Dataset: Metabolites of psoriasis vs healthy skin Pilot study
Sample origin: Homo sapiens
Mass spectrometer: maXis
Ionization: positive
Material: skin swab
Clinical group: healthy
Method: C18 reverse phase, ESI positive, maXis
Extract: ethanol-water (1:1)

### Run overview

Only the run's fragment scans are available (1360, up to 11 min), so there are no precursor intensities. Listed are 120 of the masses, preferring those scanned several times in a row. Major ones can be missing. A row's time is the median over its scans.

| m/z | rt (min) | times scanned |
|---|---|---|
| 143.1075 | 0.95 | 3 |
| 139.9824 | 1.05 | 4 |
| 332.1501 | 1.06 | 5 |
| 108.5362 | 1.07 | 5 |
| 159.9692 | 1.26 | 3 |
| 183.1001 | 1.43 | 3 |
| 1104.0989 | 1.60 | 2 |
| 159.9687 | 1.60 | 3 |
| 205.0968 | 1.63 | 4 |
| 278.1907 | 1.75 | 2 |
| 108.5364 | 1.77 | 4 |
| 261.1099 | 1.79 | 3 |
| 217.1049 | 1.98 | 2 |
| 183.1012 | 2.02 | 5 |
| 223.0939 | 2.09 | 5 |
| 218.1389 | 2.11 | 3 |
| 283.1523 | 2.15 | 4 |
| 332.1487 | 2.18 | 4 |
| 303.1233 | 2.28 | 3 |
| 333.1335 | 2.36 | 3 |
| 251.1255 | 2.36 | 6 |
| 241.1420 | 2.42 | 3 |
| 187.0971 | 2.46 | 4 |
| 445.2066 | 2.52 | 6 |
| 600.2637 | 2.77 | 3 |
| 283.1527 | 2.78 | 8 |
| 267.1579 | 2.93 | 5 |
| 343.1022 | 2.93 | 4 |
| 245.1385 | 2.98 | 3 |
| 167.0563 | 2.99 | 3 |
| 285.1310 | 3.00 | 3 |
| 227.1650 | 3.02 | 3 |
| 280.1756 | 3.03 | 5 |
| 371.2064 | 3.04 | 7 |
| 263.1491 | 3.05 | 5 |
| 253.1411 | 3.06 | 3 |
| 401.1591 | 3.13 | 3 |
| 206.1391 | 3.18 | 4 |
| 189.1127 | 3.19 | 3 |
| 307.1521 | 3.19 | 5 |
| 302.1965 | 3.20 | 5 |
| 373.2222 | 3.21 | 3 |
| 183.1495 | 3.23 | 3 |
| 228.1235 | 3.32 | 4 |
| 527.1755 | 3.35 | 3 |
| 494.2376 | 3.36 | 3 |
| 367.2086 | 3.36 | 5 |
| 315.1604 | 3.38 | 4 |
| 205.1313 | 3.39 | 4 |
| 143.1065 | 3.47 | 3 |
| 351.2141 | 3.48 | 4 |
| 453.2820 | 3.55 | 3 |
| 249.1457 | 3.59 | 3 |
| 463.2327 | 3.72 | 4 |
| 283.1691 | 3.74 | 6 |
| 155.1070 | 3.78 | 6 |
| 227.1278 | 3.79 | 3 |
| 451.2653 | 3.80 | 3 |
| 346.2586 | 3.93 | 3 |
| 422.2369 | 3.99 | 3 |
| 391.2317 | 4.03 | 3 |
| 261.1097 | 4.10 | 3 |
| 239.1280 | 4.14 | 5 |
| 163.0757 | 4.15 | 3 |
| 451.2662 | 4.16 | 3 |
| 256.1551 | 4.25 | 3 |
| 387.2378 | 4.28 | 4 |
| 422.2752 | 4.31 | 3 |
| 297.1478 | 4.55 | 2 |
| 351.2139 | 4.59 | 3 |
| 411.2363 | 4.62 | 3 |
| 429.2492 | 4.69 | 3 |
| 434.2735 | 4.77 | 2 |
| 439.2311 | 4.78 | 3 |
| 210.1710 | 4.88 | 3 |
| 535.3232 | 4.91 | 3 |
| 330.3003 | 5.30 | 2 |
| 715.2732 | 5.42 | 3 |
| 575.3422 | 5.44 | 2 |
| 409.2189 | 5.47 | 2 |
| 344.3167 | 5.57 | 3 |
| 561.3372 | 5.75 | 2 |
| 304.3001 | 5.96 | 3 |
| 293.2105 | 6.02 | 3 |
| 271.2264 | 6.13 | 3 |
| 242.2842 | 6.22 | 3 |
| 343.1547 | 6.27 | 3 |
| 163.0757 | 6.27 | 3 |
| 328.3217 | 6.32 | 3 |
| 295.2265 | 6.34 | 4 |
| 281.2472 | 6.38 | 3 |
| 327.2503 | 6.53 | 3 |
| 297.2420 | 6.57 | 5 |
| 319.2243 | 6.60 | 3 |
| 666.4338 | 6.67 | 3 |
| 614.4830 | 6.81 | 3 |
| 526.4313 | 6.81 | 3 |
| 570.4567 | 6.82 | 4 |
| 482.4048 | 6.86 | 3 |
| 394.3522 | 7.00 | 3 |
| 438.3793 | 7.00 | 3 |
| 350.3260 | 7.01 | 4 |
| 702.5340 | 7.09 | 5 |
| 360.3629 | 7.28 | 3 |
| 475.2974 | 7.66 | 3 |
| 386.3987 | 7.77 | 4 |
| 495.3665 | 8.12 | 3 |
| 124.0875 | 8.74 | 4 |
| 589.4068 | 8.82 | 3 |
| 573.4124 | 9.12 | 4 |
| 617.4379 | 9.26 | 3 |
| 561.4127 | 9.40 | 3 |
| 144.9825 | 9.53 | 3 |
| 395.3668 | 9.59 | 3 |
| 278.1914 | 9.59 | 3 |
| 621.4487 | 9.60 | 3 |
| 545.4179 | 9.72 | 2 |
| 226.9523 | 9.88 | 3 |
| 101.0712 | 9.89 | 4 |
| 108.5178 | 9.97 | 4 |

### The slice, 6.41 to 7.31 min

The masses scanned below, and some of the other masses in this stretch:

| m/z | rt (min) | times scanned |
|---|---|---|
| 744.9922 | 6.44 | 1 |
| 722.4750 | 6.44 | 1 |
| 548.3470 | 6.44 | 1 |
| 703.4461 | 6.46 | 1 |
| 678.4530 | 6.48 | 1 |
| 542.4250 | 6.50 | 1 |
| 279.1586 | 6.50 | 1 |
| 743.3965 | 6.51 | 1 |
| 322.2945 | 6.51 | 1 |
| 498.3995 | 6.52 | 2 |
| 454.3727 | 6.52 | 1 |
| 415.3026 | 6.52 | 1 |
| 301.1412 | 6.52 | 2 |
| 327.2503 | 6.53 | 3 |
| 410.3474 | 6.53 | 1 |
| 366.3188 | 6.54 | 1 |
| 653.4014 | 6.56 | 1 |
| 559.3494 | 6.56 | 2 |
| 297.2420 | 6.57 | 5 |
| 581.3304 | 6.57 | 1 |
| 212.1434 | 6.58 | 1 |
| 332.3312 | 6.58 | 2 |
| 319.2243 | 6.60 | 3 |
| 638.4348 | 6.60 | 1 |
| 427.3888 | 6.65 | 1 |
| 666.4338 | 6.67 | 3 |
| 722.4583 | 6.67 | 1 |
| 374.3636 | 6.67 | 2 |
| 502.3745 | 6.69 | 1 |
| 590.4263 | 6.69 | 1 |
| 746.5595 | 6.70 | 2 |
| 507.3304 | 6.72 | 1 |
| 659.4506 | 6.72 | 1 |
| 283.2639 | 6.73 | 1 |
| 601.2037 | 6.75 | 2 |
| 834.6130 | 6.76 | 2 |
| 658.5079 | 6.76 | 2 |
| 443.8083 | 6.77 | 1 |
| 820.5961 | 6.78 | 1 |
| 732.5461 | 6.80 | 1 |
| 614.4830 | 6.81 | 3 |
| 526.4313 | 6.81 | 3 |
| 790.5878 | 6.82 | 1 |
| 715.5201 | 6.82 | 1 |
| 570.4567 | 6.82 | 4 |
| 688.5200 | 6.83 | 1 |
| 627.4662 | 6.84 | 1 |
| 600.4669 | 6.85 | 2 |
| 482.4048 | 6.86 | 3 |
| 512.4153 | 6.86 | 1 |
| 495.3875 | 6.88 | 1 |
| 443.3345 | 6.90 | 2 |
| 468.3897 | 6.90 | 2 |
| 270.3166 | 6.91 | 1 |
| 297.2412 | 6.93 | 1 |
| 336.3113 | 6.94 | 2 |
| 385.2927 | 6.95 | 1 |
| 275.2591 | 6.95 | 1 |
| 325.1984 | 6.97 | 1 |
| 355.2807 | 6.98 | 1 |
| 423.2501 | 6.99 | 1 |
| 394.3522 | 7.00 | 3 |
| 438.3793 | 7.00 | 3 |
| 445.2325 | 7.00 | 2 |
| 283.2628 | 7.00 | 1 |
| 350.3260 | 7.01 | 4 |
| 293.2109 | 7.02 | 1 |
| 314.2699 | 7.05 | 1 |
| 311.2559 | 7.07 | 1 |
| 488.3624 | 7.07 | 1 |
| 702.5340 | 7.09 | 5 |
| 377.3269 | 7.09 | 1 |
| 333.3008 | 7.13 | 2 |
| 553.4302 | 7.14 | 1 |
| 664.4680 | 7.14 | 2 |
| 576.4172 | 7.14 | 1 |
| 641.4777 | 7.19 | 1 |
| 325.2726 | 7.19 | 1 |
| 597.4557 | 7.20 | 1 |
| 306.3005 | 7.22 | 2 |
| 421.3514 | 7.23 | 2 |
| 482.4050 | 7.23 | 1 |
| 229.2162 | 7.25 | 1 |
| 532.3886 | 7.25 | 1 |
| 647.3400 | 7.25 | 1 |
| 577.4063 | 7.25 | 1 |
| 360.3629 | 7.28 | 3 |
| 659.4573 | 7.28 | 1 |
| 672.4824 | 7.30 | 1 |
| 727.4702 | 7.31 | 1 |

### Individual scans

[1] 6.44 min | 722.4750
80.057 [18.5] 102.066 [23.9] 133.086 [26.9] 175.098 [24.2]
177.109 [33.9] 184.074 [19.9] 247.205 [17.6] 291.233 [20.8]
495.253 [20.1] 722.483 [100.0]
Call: phosphatidylcholine; PC 32:6; C40H68NO8P; [M+H]+.
Peak formulas, by exact mass:
m/z 184.074 C5H15NO4P+
m/z 247.205 C17H27O+
m/z 722.483 precursor

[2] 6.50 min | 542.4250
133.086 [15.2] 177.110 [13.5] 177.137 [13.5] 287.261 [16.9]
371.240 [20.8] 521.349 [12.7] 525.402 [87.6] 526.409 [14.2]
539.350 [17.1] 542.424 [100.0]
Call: Fragments with one fitting formula: 133.086 C6H13O3+.

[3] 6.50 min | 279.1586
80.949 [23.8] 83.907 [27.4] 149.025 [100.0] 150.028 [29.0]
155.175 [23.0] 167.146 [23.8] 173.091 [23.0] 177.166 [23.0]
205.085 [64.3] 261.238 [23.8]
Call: Ion formula probably C16H23O4+. Some main peaks are unassigned, so the spectrum may be mixed.

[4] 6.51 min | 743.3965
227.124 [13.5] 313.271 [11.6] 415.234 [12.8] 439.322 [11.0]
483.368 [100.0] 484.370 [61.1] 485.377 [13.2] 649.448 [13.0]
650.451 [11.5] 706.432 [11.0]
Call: No annotation.

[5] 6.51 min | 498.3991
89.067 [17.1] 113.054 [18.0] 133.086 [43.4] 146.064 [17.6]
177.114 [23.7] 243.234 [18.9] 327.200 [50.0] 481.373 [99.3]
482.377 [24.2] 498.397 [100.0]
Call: Precursor loses NH3 to 481.373. Fragments with one fitting formula: 133.086 C6H13O3+.

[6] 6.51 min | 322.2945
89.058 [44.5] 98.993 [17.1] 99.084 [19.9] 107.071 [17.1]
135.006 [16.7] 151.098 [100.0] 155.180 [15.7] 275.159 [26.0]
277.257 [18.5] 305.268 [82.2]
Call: Ion formula probably C17H40NO4+. A better scan would help confirm this.

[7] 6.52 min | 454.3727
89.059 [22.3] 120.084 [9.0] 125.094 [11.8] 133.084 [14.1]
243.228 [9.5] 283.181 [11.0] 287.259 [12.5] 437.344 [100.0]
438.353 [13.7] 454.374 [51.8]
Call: Ion formula probably C23H52NO7+. A better scan would help confirm this.

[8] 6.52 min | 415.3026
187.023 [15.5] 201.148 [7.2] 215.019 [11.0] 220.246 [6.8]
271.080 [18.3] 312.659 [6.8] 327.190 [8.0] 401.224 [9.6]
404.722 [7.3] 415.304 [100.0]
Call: Ion formula probably C21H44NaO6+. Another ion of the same compound would help confirm this.

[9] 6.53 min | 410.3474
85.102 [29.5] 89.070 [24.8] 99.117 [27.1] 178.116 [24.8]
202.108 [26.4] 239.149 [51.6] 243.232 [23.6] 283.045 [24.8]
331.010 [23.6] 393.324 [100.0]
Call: Ion C21H48NO6+, likely [M+NH4]+ of C21H44O6; structure open. Some main peaks are unassigned, so the spectrum may be mixed.

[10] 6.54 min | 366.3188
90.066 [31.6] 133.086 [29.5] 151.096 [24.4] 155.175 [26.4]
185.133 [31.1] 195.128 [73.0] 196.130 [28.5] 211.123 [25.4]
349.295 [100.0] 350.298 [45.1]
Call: Fragments with one fitting formula: 151.096 C6H15O4+, 133.086 C6H13O3+.

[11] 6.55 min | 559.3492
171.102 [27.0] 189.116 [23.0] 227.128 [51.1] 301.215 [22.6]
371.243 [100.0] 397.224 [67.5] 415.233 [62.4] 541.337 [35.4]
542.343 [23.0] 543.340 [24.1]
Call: Precursor loses H2O to 541.337. Fragments with one fitting formula: 171.102 C9H15O3+.

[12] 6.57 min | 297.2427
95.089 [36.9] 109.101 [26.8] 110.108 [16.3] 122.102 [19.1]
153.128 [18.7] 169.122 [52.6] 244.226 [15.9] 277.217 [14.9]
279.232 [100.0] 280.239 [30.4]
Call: The ion is C18H33O3+.
Peak formulas, by exact mass:
m/z 109.101 C8H13+
m/z 153.128 C10H17O+
m/z 169.122 C10H17O2+
m/z 279.232 C18H31O2+ loss of H2O

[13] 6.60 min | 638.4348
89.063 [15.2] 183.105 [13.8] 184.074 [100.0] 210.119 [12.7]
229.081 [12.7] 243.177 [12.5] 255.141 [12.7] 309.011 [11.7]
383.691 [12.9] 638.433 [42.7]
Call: Unassigned.

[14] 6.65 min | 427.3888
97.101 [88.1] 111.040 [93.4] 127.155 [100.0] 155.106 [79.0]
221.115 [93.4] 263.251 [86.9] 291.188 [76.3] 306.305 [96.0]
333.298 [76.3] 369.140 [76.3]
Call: Ion formula probably C25H51N2O3+. A better scan would help confirm this. Some main peaks are unassigned, so the spectrum may be mixed.

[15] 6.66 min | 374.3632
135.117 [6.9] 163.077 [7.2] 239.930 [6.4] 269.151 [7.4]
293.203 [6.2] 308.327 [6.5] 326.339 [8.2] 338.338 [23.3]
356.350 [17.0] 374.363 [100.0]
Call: Ion formula probably C22H48NO3+. A better scan would help confirm this.

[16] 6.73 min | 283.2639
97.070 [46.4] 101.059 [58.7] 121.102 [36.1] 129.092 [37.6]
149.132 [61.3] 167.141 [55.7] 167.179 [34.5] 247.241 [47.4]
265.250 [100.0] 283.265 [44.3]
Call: The ion is C18H35O2+.

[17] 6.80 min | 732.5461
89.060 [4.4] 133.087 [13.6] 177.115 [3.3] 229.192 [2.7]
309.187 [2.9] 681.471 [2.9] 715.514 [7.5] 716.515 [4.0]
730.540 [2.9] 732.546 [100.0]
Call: Ion formula probably C36H78NO13+.

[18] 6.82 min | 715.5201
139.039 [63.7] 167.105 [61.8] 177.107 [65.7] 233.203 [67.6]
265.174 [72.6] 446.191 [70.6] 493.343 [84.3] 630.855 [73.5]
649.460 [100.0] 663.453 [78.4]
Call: Ion formula probably C36H75O13+. Another ion of the same compound would help confirm this. Some main peaks are unassigned, so the spectrum may be mixed.

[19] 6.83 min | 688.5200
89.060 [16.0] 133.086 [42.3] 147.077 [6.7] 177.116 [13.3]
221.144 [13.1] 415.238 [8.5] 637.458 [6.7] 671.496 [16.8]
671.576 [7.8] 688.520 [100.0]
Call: The ion is C34H74NO12+. A better scan would help confirm this.

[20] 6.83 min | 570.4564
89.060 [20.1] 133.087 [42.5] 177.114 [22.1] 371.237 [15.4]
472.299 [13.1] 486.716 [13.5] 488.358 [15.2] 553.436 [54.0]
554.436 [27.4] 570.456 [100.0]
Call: Fragments with one fitting formula: 89.060 C4H9O2+.

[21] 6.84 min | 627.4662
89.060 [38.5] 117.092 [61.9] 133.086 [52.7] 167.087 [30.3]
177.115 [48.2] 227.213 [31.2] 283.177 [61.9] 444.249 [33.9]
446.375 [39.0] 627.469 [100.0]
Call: Ion formula probably C32H67O11+. Another ion of the same compound would help confirm this. Some main peaks are unassigned, so the spectrum may be mixed.

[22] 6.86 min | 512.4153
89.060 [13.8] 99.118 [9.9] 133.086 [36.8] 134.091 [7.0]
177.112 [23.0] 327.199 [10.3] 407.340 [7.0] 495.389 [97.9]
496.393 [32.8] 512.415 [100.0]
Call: [M+NH4]+ of C26H54O8; a weak lead is Dodecylheptaglycol, CCCCCCCCCCCCOCCOCCOCCOCCOCCOCCOCCO or something close to it. A better scan would help confirm this.
Peak formulas, by exact mass:
m/z 89.060 C4H9O2+
m/z 99.118 C7H15+
m/z 133.086 C6H13O3+
m/z 177.112 C8H17O4+
m/z 495.389 C26H55O8+ loss of NH3
m/z 512.415 precursor

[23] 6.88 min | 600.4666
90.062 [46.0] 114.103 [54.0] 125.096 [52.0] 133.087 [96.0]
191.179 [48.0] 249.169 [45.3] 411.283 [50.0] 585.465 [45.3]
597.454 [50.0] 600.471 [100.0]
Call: The ion is C30H66NO10+. A better scan would help confirm this.

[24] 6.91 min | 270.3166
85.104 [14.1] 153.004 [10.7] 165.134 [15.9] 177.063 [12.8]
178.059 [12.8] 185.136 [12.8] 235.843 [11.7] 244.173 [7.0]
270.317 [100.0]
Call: Ion formula probably C18H40N+. A better scan would help confirm this.

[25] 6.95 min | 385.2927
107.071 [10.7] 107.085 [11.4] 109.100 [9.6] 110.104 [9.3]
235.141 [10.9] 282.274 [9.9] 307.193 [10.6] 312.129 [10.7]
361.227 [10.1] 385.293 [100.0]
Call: Ion formula probably C20H42NaO5+. Another ion of the same compound would help confirm this.

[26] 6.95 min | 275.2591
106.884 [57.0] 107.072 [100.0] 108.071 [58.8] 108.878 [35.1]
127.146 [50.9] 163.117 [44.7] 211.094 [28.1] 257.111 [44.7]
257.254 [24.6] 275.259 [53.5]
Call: The ion is C16H35O3+. A better scan would help confirm this. Some main peaks are unassigned, so the spectrum may be mixed.

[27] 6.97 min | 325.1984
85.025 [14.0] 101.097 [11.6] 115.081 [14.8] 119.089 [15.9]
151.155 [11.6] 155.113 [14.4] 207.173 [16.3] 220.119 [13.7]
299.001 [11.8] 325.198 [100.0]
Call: Ion formula probably C16H30NaO5+. Another ion of the same compound would help confirm this.

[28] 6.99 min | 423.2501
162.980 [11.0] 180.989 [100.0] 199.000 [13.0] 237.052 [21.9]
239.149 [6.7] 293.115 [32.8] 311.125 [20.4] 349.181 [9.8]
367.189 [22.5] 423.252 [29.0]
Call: [M+H]+ of C20H39O7P, probably dibutyl 2-dibutoxyphosphorylbutanedioate, CCCCOC(=O)CC(C(=O)OCCCC)P(=O)(OCCCC)OCCCC.
Candidates for C20H39O7P [M+H]+, with the chance of each:
dibutyl 2-dibutoxyphosphorylbutanedioate, CCCCOC(=O)CC(C(=O)OCCCC)P(=O)(OCCCC)OCCCC: 0.74
not listed: 0.26
Peak formulas, by exact mass:
m/z 162.980 C4H4O5P+
m/z 180.989 C4H6O6P+
m/z 199.000 C4H8O7P+
m/z 237.052 C8H14O6P+
m/z 293.115 C12H22O6P+
m/z 311.125 C12H24O7P+
m/z 367.189 C16H32O7P+ loss of C4H8
m/z 423.252 precursor

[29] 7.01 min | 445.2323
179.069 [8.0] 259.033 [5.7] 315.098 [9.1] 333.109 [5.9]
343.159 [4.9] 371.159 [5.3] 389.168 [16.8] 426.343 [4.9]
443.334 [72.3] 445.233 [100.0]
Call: Elutes with scan 28, and together they fit one molecule, C20H39O7P, as [M+H]+ there and [M+Na]+ here. The ion is then C20H39NaO7P+.

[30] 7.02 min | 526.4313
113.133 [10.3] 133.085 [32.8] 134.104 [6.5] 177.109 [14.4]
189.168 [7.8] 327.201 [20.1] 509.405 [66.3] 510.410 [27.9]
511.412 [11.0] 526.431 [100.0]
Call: Ion formula probably C27H60NO8+. This spectrum alone may not be enough to confirm it.
Peak formulas, by exact mass:
m/z 113.133 C8H17+
m/z 327.201 C14H31O8+
m/z 509.405 C27H57O8+ loss of NH3
m/z 526.431 precursor

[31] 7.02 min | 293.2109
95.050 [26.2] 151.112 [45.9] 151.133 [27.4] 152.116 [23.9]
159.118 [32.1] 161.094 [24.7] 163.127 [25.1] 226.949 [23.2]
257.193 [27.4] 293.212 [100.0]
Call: The ion is C18H29O3+.

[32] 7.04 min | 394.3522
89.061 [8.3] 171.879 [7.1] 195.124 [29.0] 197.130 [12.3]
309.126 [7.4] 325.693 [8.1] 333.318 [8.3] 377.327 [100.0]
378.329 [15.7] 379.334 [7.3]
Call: Ion formula probably C21H48NO5+. A better scan would help confirm this.
Candidates for C21H44O5 [M+NH4]+, with the chance of each:
2-[2-[2-(2-tridecoxyethoxy)ethoxy]ethoxy]ethanol, CCCCCCCCCCCCCOCCOCCOCCOCCO: 0.25
2-[2-[2-[2-(11-methyldodecoxy)ethoxy]ethoxy]ethoxy]ethanol, CC(C)CCCCCCCCCCOCCOCCOCCOCCO: 0.05
not listed: 0.70
Peak formulas, by exact mass:
m/z 377.327 C21H45O5+ loss of NH3

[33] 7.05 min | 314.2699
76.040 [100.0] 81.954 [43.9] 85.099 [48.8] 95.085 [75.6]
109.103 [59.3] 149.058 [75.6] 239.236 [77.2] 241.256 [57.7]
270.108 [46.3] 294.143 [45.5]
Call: Likely N-palmitoylglycine, CCCCCCCCCCCCCCCC(=O)NCC(=O)O or a close isomer (C18H35NO3, [M+H]+). Some main peaks are unassigned, so the spectrum may be mixed.

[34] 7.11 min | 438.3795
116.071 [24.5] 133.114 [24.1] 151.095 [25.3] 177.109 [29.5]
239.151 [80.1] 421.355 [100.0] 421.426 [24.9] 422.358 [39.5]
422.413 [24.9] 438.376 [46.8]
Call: The ion is C23H52NO6+. A better scan would help confirm this.

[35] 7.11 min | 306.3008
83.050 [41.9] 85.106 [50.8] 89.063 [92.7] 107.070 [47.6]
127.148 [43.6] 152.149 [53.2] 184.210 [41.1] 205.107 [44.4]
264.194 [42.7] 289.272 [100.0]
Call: Fragments with one fitting formula: 107.070 C4H11O3+.

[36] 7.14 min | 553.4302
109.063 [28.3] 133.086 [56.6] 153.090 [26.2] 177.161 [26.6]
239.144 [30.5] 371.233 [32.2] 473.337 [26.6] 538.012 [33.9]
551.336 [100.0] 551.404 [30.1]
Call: Fragments with one fitting formula: 133.086 C6H13O3+.

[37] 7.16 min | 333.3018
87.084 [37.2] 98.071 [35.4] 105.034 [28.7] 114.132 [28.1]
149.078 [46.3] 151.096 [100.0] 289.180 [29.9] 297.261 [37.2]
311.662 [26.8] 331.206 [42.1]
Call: Ion formula probably C19H41O4+. A better scan would help confirm this. Some main peaks are unassigned, so the spectrum may be mixed.

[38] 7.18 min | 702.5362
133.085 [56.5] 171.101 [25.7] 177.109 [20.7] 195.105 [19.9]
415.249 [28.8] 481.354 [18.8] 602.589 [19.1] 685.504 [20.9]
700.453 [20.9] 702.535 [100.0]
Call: Ion formula probably C35H76NO12+. This spectrum alone may not be enough to confirm it.

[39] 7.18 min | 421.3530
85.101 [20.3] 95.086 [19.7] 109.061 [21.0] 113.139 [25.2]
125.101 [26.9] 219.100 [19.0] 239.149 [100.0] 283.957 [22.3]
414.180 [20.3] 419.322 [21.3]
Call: Ion formula probably C23H49O6+. Some main peaks are unassigned, so the spectrum may be mixed.

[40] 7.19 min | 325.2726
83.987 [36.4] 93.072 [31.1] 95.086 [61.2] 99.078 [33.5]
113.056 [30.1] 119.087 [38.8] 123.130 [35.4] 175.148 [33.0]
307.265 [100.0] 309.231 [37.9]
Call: Ion formula probably C20H37O3+. A better scan would help confirm this. Some main peaks are unassigned, so the spectrum may be mixed.

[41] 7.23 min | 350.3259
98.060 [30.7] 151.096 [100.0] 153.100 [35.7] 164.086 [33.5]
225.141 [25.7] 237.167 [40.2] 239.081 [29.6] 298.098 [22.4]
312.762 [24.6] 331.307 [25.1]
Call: Ion formula probably C19H44NO4+. A better scan would help confirm this. Some main peaks are unassigned, so the spectrum may be mixed.

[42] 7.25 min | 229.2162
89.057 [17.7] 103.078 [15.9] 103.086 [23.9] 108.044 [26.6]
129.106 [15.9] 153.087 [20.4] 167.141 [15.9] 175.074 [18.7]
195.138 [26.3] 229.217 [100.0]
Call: Ion formula probably C14H29O2+. A better scan would help confirm this. Some main peaks are unassigned, so the spectrum may be mixed.

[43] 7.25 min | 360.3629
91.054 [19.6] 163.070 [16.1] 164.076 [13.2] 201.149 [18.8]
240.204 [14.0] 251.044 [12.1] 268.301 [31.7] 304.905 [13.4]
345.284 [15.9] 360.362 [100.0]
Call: The ion is C25H46N+.

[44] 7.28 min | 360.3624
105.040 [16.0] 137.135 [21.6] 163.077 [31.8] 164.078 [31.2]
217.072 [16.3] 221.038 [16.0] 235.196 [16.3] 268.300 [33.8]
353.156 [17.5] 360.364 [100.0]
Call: Ion formula probably C25H46N+. Some main peaks are unassigned, so the spectrum may be mixed.

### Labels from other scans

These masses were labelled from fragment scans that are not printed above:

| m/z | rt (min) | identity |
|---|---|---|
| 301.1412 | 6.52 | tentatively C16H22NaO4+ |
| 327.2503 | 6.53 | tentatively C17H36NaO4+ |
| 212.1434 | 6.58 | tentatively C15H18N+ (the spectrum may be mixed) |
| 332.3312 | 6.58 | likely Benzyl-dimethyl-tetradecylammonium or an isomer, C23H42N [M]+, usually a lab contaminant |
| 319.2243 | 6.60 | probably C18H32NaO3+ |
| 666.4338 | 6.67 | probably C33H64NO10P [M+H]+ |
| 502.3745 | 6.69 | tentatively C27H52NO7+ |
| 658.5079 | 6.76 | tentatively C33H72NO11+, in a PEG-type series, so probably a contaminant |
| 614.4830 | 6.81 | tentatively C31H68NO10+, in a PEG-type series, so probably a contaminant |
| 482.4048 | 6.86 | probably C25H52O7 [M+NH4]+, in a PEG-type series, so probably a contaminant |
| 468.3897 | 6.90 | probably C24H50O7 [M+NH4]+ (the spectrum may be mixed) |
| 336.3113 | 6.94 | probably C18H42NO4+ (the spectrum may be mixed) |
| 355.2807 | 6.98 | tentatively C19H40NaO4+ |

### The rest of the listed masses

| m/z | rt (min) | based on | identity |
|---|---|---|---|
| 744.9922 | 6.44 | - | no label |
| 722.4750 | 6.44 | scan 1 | PC 32:6, C40H68NO8P [M+H]+ |
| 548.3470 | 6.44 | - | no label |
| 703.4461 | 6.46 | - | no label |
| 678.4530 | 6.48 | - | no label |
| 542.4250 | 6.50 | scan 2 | no label |
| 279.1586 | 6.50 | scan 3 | tentatively C16H23O4+ (the spectrum may be mixed) |
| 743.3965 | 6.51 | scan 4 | no label |
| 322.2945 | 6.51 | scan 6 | tentatively C17H40NO4+ |
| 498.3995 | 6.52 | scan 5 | no label |
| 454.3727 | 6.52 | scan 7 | tentatively C23H52NO7+ |
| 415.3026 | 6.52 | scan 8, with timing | probably [M+Na]+ of the molecule that gives 410.3474 (C21H44O6) |
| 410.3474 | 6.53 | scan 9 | probably C21H44O6 [M+NH4]+ (the spectrum may be mixed) |
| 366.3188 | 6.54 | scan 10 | no label |
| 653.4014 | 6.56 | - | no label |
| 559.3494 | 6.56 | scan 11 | no label |
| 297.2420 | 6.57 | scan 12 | C18H33O3+ |
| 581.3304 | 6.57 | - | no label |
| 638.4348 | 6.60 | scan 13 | no label |
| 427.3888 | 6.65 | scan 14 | tentatively C25H51N2O3+ (the spectrum may be mixed) |
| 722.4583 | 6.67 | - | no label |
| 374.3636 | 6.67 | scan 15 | tentatively C22H48NO3+ |
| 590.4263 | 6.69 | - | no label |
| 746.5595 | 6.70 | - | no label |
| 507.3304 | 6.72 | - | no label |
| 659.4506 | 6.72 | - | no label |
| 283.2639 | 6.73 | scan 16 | probably C18H35O2+ |
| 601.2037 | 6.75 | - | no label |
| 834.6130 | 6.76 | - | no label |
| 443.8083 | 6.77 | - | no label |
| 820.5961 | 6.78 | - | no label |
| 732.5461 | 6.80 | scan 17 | tentatively C36H78NO13+ |
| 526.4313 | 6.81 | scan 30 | tentatively C27H60NO8+, in a PEG-type series, so probably a contaminant |
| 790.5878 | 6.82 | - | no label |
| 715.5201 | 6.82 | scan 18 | tentatively C36H75O13+ (the spectrum may be mixed) |
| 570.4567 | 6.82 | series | probably a PEG-type polymer or detergent, one of a series 44.026 Da apart in neutral mass |
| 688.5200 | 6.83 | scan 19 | probably C34H74NO12+ |
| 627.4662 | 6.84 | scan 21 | tentatively C32H67O11+ (the spectrum may be mixed) |
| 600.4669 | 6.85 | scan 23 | probably C30H66NO10+ |
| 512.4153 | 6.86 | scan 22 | tentatively Dodecylheptaglycol or an isomer, C26H54O8 [M+NH4]+, usually a lab contaminant |
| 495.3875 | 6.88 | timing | probably [M+H]+ of the molecule that gives 512.4153 (tentatively Dodecylheptaglycol or an isomer), usually a lab contaminant |
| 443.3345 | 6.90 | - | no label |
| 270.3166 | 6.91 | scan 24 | tentatively C18H40N+ |
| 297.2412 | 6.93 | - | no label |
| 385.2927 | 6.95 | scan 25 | tentatively C20H42NaO5+ |
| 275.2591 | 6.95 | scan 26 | probably C16H35O3+ (the spectrum may be mixed) |
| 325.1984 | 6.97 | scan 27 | tentatively C16H30NaO5+ |
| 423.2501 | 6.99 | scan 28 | likely dibutyl 2-dibutoxyphosphorylbutanedioate, C20H39O7P [M+H]+, usually a lab contaminant |
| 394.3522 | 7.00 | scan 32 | tentatively C21H48NO5+, in a PEG-type series, so probably a contaminant |
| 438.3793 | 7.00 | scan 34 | probably C23H52NO6+, in a PEG-type series, so probably a contaminant |
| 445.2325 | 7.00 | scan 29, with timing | probably [M+Na]+ of the molecule that gives 423.2501 (likely dibutyl 2-dibutoxyphosphorylbutanedioate), usually a lab contaminant |
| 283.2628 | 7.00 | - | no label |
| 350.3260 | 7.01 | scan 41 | tentatively C19H44NO4+ (the spectrum may be mixed), in a PEG-type series, so probably a contaminant |
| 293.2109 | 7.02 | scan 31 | probably C18H29O3+ |
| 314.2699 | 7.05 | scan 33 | likely N-palmitoylglycine or an isomer, C18H35NO3 [M+H]+ (the spectrum may be mixed) |
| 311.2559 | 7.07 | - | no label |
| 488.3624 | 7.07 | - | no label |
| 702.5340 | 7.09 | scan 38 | tentatively C35H76NO12+, in a PEG-type series, so probably a contaminant |
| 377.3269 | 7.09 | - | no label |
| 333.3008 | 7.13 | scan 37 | tentatively C19H41O4+ (the spectrum may be mixed) |
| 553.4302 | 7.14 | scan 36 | no label |
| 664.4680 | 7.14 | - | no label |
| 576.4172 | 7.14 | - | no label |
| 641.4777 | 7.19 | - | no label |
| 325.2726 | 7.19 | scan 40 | tentatively C20H37O3+ (the spectrum may be mixed) |
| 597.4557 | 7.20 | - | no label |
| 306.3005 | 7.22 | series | probably a PEG-type polymer or detergent, one of a series 44.026 Da apart in neutral mass |
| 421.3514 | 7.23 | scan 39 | tentatively C23H49O6+ (the spectrum may be mixed) |
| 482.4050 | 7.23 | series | probably a PEG-type polymer or detergent, one of a series 44.026 Da apart in neutral mass |
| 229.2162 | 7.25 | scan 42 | tentatively C14H29O2+ (the spectrum may be mixed) |
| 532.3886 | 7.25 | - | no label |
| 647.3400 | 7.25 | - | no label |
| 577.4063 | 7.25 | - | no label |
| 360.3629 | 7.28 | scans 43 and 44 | probably C25H46N+ |
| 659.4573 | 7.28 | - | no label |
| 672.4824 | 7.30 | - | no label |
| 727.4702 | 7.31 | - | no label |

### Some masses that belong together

- At 6.53 min, 2 masses probably come from one molecule, C21H44O6: 410.3474 [M+NH4]+ and 415.3026 [M+Na]+.
- At 6.86 min, 2 masses probably come from one molecule, tentatively Dodecylheptaglycol or an isomer (C26H54O8), usually a lab contaminant: 512.4153 [M+NH4]+ and 495.3875 [M+H]+.
- At 6.99 min, 2 masses probably come from one molecule, likely dibutyl 2-dibutoxyphosphorylbutanedioate (C20H39O7P), usually a lab contaminant: 423.2501 [M+H]+ and 445.2325 [M+Na]+.